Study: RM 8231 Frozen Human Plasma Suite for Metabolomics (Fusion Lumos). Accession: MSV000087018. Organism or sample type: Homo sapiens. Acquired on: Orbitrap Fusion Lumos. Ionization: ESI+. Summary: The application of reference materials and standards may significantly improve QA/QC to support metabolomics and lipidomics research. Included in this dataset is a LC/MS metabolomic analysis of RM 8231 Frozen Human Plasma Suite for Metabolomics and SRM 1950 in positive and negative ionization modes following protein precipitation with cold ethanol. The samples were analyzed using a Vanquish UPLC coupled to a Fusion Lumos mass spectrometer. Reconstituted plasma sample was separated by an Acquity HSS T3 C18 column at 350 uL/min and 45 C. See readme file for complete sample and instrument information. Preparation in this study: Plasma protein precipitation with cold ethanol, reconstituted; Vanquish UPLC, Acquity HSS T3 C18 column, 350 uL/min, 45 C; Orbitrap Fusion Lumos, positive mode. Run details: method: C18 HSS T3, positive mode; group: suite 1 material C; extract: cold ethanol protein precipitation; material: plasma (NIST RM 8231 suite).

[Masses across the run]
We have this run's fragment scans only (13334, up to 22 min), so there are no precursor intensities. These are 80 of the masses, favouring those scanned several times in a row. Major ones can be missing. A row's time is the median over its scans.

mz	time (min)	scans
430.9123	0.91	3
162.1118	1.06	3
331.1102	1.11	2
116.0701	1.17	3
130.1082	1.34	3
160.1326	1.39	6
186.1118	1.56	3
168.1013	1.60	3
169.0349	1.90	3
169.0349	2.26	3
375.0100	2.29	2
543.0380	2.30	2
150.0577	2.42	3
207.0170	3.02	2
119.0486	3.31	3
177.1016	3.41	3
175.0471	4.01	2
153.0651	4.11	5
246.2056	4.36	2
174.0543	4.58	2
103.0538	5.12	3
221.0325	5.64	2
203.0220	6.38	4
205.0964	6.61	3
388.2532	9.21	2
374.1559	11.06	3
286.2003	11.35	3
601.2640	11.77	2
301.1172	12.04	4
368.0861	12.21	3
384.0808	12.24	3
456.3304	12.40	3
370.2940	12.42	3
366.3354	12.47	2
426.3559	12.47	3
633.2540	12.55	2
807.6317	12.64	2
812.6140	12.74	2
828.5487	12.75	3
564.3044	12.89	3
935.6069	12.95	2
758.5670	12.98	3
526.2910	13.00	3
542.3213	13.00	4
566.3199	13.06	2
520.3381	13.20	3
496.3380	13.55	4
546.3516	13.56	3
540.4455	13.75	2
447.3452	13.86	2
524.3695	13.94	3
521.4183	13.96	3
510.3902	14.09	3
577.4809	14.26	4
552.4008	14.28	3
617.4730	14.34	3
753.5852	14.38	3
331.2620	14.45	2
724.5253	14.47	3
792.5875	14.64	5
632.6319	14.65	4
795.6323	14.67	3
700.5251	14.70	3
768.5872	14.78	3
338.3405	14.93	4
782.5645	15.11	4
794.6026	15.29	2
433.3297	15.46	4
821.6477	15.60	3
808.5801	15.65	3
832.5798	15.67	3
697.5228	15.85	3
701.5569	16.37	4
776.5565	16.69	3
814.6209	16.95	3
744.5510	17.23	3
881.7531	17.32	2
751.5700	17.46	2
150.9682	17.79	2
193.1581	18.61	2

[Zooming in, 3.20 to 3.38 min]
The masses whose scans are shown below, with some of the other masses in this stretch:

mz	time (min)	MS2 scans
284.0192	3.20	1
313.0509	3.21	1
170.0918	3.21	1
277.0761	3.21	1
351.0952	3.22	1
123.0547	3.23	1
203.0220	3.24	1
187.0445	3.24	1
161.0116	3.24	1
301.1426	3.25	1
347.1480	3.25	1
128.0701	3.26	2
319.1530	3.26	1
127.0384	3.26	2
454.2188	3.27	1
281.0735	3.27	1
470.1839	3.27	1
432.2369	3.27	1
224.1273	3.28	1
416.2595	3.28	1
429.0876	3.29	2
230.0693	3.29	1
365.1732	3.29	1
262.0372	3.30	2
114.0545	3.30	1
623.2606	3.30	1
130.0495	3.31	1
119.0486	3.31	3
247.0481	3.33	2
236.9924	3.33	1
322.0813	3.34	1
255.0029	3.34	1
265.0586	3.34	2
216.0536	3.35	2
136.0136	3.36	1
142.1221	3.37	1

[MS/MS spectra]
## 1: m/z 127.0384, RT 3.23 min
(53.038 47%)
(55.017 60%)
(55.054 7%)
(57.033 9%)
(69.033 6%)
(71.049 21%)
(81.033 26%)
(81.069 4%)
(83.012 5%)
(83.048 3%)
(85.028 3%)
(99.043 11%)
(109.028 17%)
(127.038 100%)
Composition C6H7O3+; not identified further.
Peaks:
53.038 C4H5+ (C2H2O3 lost)
55.017 C3H3O+ (C3H4O2 lost)
55.054 C4H7+ (C2O3 lost)
57.033 C3H5O+ (C3H2O2 lost)
69.033 C4H5O+ (C2H2O2 lost)
71.049 C4H7O+ (C2O2 lost)
81.033 C5H5O+ (CH2O2 lost)
83.012 C4H3O2+ (C2H4O lost)
83.048 C5H7O+ (CO2 lost)
85.028 C4H5O2+ (C2H2O lost)
99.043 C5H7O2+ (CO lost)
109.028 C6H5O2+ (H2O lost)
127.038 C6H7O3+ (precursor)

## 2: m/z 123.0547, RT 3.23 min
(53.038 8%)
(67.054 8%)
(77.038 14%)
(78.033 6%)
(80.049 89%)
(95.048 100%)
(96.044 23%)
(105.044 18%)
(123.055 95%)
Composition C6H7N2O+; not identified further.
Peaks:
53.038 C4H5+ (C2H2N2O lost)
67.054 C5H7+ (CN2O lost)
78.033 C5H4N+ (CH3NO lost)
80.049 C5H6N+ (HNCO lost)
96.044 C5H6NO+ (HCN lost)
105.044 C6H5N2+ (H2O lost)
123.055 C6H7N2O+ (precursor)

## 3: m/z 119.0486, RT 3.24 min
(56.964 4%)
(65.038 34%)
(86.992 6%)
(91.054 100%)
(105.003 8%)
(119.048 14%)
Composition C8H7O+; not identified further. May be an in-source fragment.
Peaks:
65.038 C5H5+ (C3H2O lost)
91.054 C7H7+ (CO lost)
119.048 C8H7O+ (precursor)

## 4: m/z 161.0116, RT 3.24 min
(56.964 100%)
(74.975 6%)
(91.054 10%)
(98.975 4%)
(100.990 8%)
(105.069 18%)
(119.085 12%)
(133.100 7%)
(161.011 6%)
No formula scored well. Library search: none.

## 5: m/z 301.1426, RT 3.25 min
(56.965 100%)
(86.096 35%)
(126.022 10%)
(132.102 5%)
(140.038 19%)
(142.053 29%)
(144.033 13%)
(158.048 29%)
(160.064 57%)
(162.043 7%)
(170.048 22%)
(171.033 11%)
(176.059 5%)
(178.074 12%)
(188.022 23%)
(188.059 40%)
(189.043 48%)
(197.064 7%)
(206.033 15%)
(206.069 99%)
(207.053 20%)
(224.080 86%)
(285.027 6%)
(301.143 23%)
Probably not a sample metabolite as such: calcium adduct ion, CaC12H25N2O4+.

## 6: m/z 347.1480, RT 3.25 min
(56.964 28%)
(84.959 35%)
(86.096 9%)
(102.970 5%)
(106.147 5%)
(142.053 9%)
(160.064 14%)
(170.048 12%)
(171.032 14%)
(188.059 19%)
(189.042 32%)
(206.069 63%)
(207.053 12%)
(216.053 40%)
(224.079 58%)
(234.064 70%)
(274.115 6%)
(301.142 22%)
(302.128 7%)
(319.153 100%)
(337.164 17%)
Probably not a sample metabolite as such: calcium adduct ion, CaC13H27N2O6+.

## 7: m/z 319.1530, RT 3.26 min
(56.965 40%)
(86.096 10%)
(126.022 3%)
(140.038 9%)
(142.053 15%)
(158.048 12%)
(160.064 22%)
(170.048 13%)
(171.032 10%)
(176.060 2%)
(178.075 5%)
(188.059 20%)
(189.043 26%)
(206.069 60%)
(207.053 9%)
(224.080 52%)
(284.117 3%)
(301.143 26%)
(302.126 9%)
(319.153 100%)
Probably not a sample metabolite as such: calcium adduct ion, CaC13H26N3O2Na+.

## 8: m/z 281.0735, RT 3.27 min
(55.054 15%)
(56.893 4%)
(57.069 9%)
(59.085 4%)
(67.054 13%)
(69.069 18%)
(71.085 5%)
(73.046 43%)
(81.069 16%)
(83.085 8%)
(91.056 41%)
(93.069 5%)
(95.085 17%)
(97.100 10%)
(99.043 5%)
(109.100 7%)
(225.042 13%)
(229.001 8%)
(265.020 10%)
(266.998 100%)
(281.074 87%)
Reads as siloxane background ion.

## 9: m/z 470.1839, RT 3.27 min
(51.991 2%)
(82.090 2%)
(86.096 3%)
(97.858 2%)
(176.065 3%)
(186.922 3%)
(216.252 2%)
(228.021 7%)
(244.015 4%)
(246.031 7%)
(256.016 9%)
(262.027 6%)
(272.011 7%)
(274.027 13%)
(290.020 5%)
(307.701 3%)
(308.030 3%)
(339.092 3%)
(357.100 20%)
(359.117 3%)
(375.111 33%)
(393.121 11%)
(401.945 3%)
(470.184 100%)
Low-mass fragments fit 86.096 C5H12N+. No formula scored well. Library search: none.

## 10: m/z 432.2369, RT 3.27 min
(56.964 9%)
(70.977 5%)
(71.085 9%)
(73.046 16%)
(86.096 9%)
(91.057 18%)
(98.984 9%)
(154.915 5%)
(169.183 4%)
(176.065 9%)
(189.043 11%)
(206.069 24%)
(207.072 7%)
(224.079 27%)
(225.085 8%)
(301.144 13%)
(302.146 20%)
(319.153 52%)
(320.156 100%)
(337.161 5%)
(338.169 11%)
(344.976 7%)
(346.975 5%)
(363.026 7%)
Low-mass fragments fit 86.096 C5H12N+, 71.085 C5H11+. No formula scored well. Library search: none.

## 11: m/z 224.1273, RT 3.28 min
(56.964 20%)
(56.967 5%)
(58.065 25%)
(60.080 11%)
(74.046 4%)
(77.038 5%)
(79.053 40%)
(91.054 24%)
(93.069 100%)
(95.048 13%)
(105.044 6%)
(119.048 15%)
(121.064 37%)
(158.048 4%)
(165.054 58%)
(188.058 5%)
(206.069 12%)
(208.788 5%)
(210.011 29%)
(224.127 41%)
Composition C12H18NO3+; not identified further.
Peaks:
58.065 C3H8N+
60.080 C3H10N+
77.038 C6H5+
79.053 C6H7+
91.054 C7H7+
93.069 C7H9+
95.048 C6H7O+
119.048 C8H7O+
121.064 C8H9O+
165.054 C9H9O3+ (C3H9N lost)
224.127 C12H18NO3+ (precursor)
Candidates for C12H18NO3 [M]+, with the chance of each:
tyrosine betaine, C[N+](C)(C)C(Cc1ccc(O)cc1)C(=O)O: 0.10
C[N+](C)(C)CC(OC(=O)O)c1ccccc1 (in silico): 0.05
not listed: 0.85

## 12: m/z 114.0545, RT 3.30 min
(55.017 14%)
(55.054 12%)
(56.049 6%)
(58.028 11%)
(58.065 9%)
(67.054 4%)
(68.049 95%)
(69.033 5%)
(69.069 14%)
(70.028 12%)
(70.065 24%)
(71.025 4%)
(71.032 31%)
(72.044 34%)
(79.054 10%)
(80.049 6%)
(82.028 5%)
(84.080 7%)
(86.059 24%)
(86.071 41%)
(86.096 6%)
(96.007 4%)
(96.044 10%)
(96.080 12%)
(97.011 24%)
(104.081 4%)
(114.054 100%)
Likely formula C5H7NO2 ([M+H]+, ion C5H8NO2+).
Peaks:
55.017 C3H3O+ (C2H5NO lost)
55.054 C4H7+ (CHNO2 lost)
56.049 C3H6N+ (C2H2O2 lost)
58.028 C2H4NO+ (C3H4O lost)
58.065 C3H8N+ (C2O2 lost)
68.049 C4H6N+ (CH2O2 lost)
69.033 C4H5O+ (CH3NO lost)
70.028 C3H4NO+ (C2H4O lost)
70.065 C4H8N+ (CO2 lost)
72.044 C3H6NO+ (C2H2O lost)
82.028 C4H4NO+ (CH4O lost)
86.059 C4H8NO+ (CO lost)
96.044 C5H6NO+ (H2O lost)
114.054 C5H8NO2+ (precursor)

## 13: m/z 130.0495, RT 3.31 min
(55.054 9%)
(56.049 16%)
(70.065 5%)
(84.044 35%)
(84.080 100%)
Likely formula C5H7NO3 ([M+H]+, ion C5H8NO3+). Much of the strong signal is not assigned to this ion.

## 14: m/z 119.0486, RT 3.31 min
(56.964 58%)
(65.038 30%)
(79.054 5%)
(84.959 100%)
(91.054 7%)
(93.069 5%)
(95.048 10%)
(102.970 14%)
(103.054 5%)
Composition C8H7O+; not identified further. Much of the strong signal is not assigned to this ion.

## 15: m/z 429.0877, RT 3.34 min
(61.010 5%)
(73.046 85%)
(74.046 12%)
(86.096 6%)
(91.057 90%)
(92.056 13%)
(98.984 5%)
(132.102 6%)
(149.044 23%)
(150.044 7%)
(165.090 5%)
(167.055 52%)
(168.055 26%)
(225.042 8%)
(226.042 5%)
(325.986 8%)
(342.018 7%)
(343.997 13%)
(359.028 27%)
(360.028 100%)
Reads as siloxane background ion. A better scan would help confirm this.

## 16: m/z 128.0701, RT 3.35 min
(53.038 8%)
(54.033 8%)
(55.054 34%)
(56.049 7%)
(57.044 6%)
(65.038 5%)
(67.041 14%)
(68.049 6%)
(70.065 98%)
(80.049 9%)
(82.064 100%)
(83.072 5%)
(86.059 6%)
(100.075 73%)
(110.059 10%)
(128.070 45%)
Composition C6H10NO2+; not identified further.
Peaks:
53.038 C4H5+ (C2H5NO2 lost)
54.033 C3H4N+ (C3H6O2 lost)
55.054 C4H7+ (C2H3NO2 lost)
56.049 C3H6N+ (C3H4O2 lost)
65.038 C5H5+ (CH5NO2 lost)
68.049 C4H6N+ (C2H4O2 lost)
70.065 C4H8N+ (C2H2O2 lost)
80.049 C5H6N+ (CH4O2 lost)
82.064 C5H8N+ (CH2O2 lost)
86.059 C4H8NO+ (C2H2O lost)
100.075 C5H10NO+ (CO lost)
110.059 C6H8NO+ (H2O lost)
128.070 C6H10NO2+ (precursor)

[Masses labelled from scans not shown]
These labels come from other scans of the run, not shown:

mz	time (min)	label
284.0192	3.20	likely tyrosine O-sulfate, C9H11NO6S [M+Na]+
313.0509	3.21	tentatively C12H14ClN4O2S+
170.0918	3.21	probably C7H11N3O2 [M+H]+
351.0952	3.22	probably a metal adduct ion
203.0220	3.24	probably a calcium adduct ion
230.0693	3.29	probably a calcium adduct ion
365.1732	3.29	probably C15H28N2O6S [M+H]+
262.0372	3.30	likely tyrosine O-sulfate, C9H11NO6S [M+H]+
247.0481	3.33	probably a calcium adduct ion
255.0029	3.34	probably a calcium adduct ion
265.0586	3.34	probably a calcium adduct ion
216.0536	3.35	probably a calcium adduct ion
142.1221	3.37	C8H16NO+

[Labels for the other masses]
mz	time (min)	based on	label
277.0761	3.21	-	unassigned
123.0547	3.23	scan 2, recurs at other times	C6H7N2O+ (perhaps background, or a peak's tail)
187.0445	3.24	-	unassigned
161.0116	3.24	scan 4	unassigned
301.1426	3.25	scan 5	probably a calcium adduct ion
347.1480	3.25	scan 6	probably a calcium adduct ion
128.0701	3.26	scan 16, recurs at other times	C6H10NO2+ (perhaps background, or a peak's tail)
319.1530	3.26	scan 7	probably a calcium adduct ion
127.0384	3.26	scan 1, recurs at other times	C6H7O3+ (perhaps background, or a peak's tail)
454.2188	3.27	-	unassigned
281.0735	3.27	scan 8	probably a siloxane background ion
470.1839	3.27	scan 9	unassigned
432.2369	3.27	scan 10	unassigned
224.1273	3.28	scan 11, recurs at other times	C12H18NO3+ (perhaps background, or a peak's tail)
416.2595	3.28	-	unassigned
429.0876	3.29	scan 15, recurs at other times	probably a siloxane background ion (perhaps background, or a peak's tail)
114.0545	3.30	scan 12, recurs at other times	probably C5H7NO2 [M+H]+ (perhaps background, or a peak's tail)
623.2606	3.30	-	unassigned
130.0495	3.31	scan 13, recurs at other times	probably C5H7NO3 [M+H]+ (the spectrum may be mixed) (perhaps background, or a peak's tail)
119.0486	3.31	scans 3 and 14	C8H7O+
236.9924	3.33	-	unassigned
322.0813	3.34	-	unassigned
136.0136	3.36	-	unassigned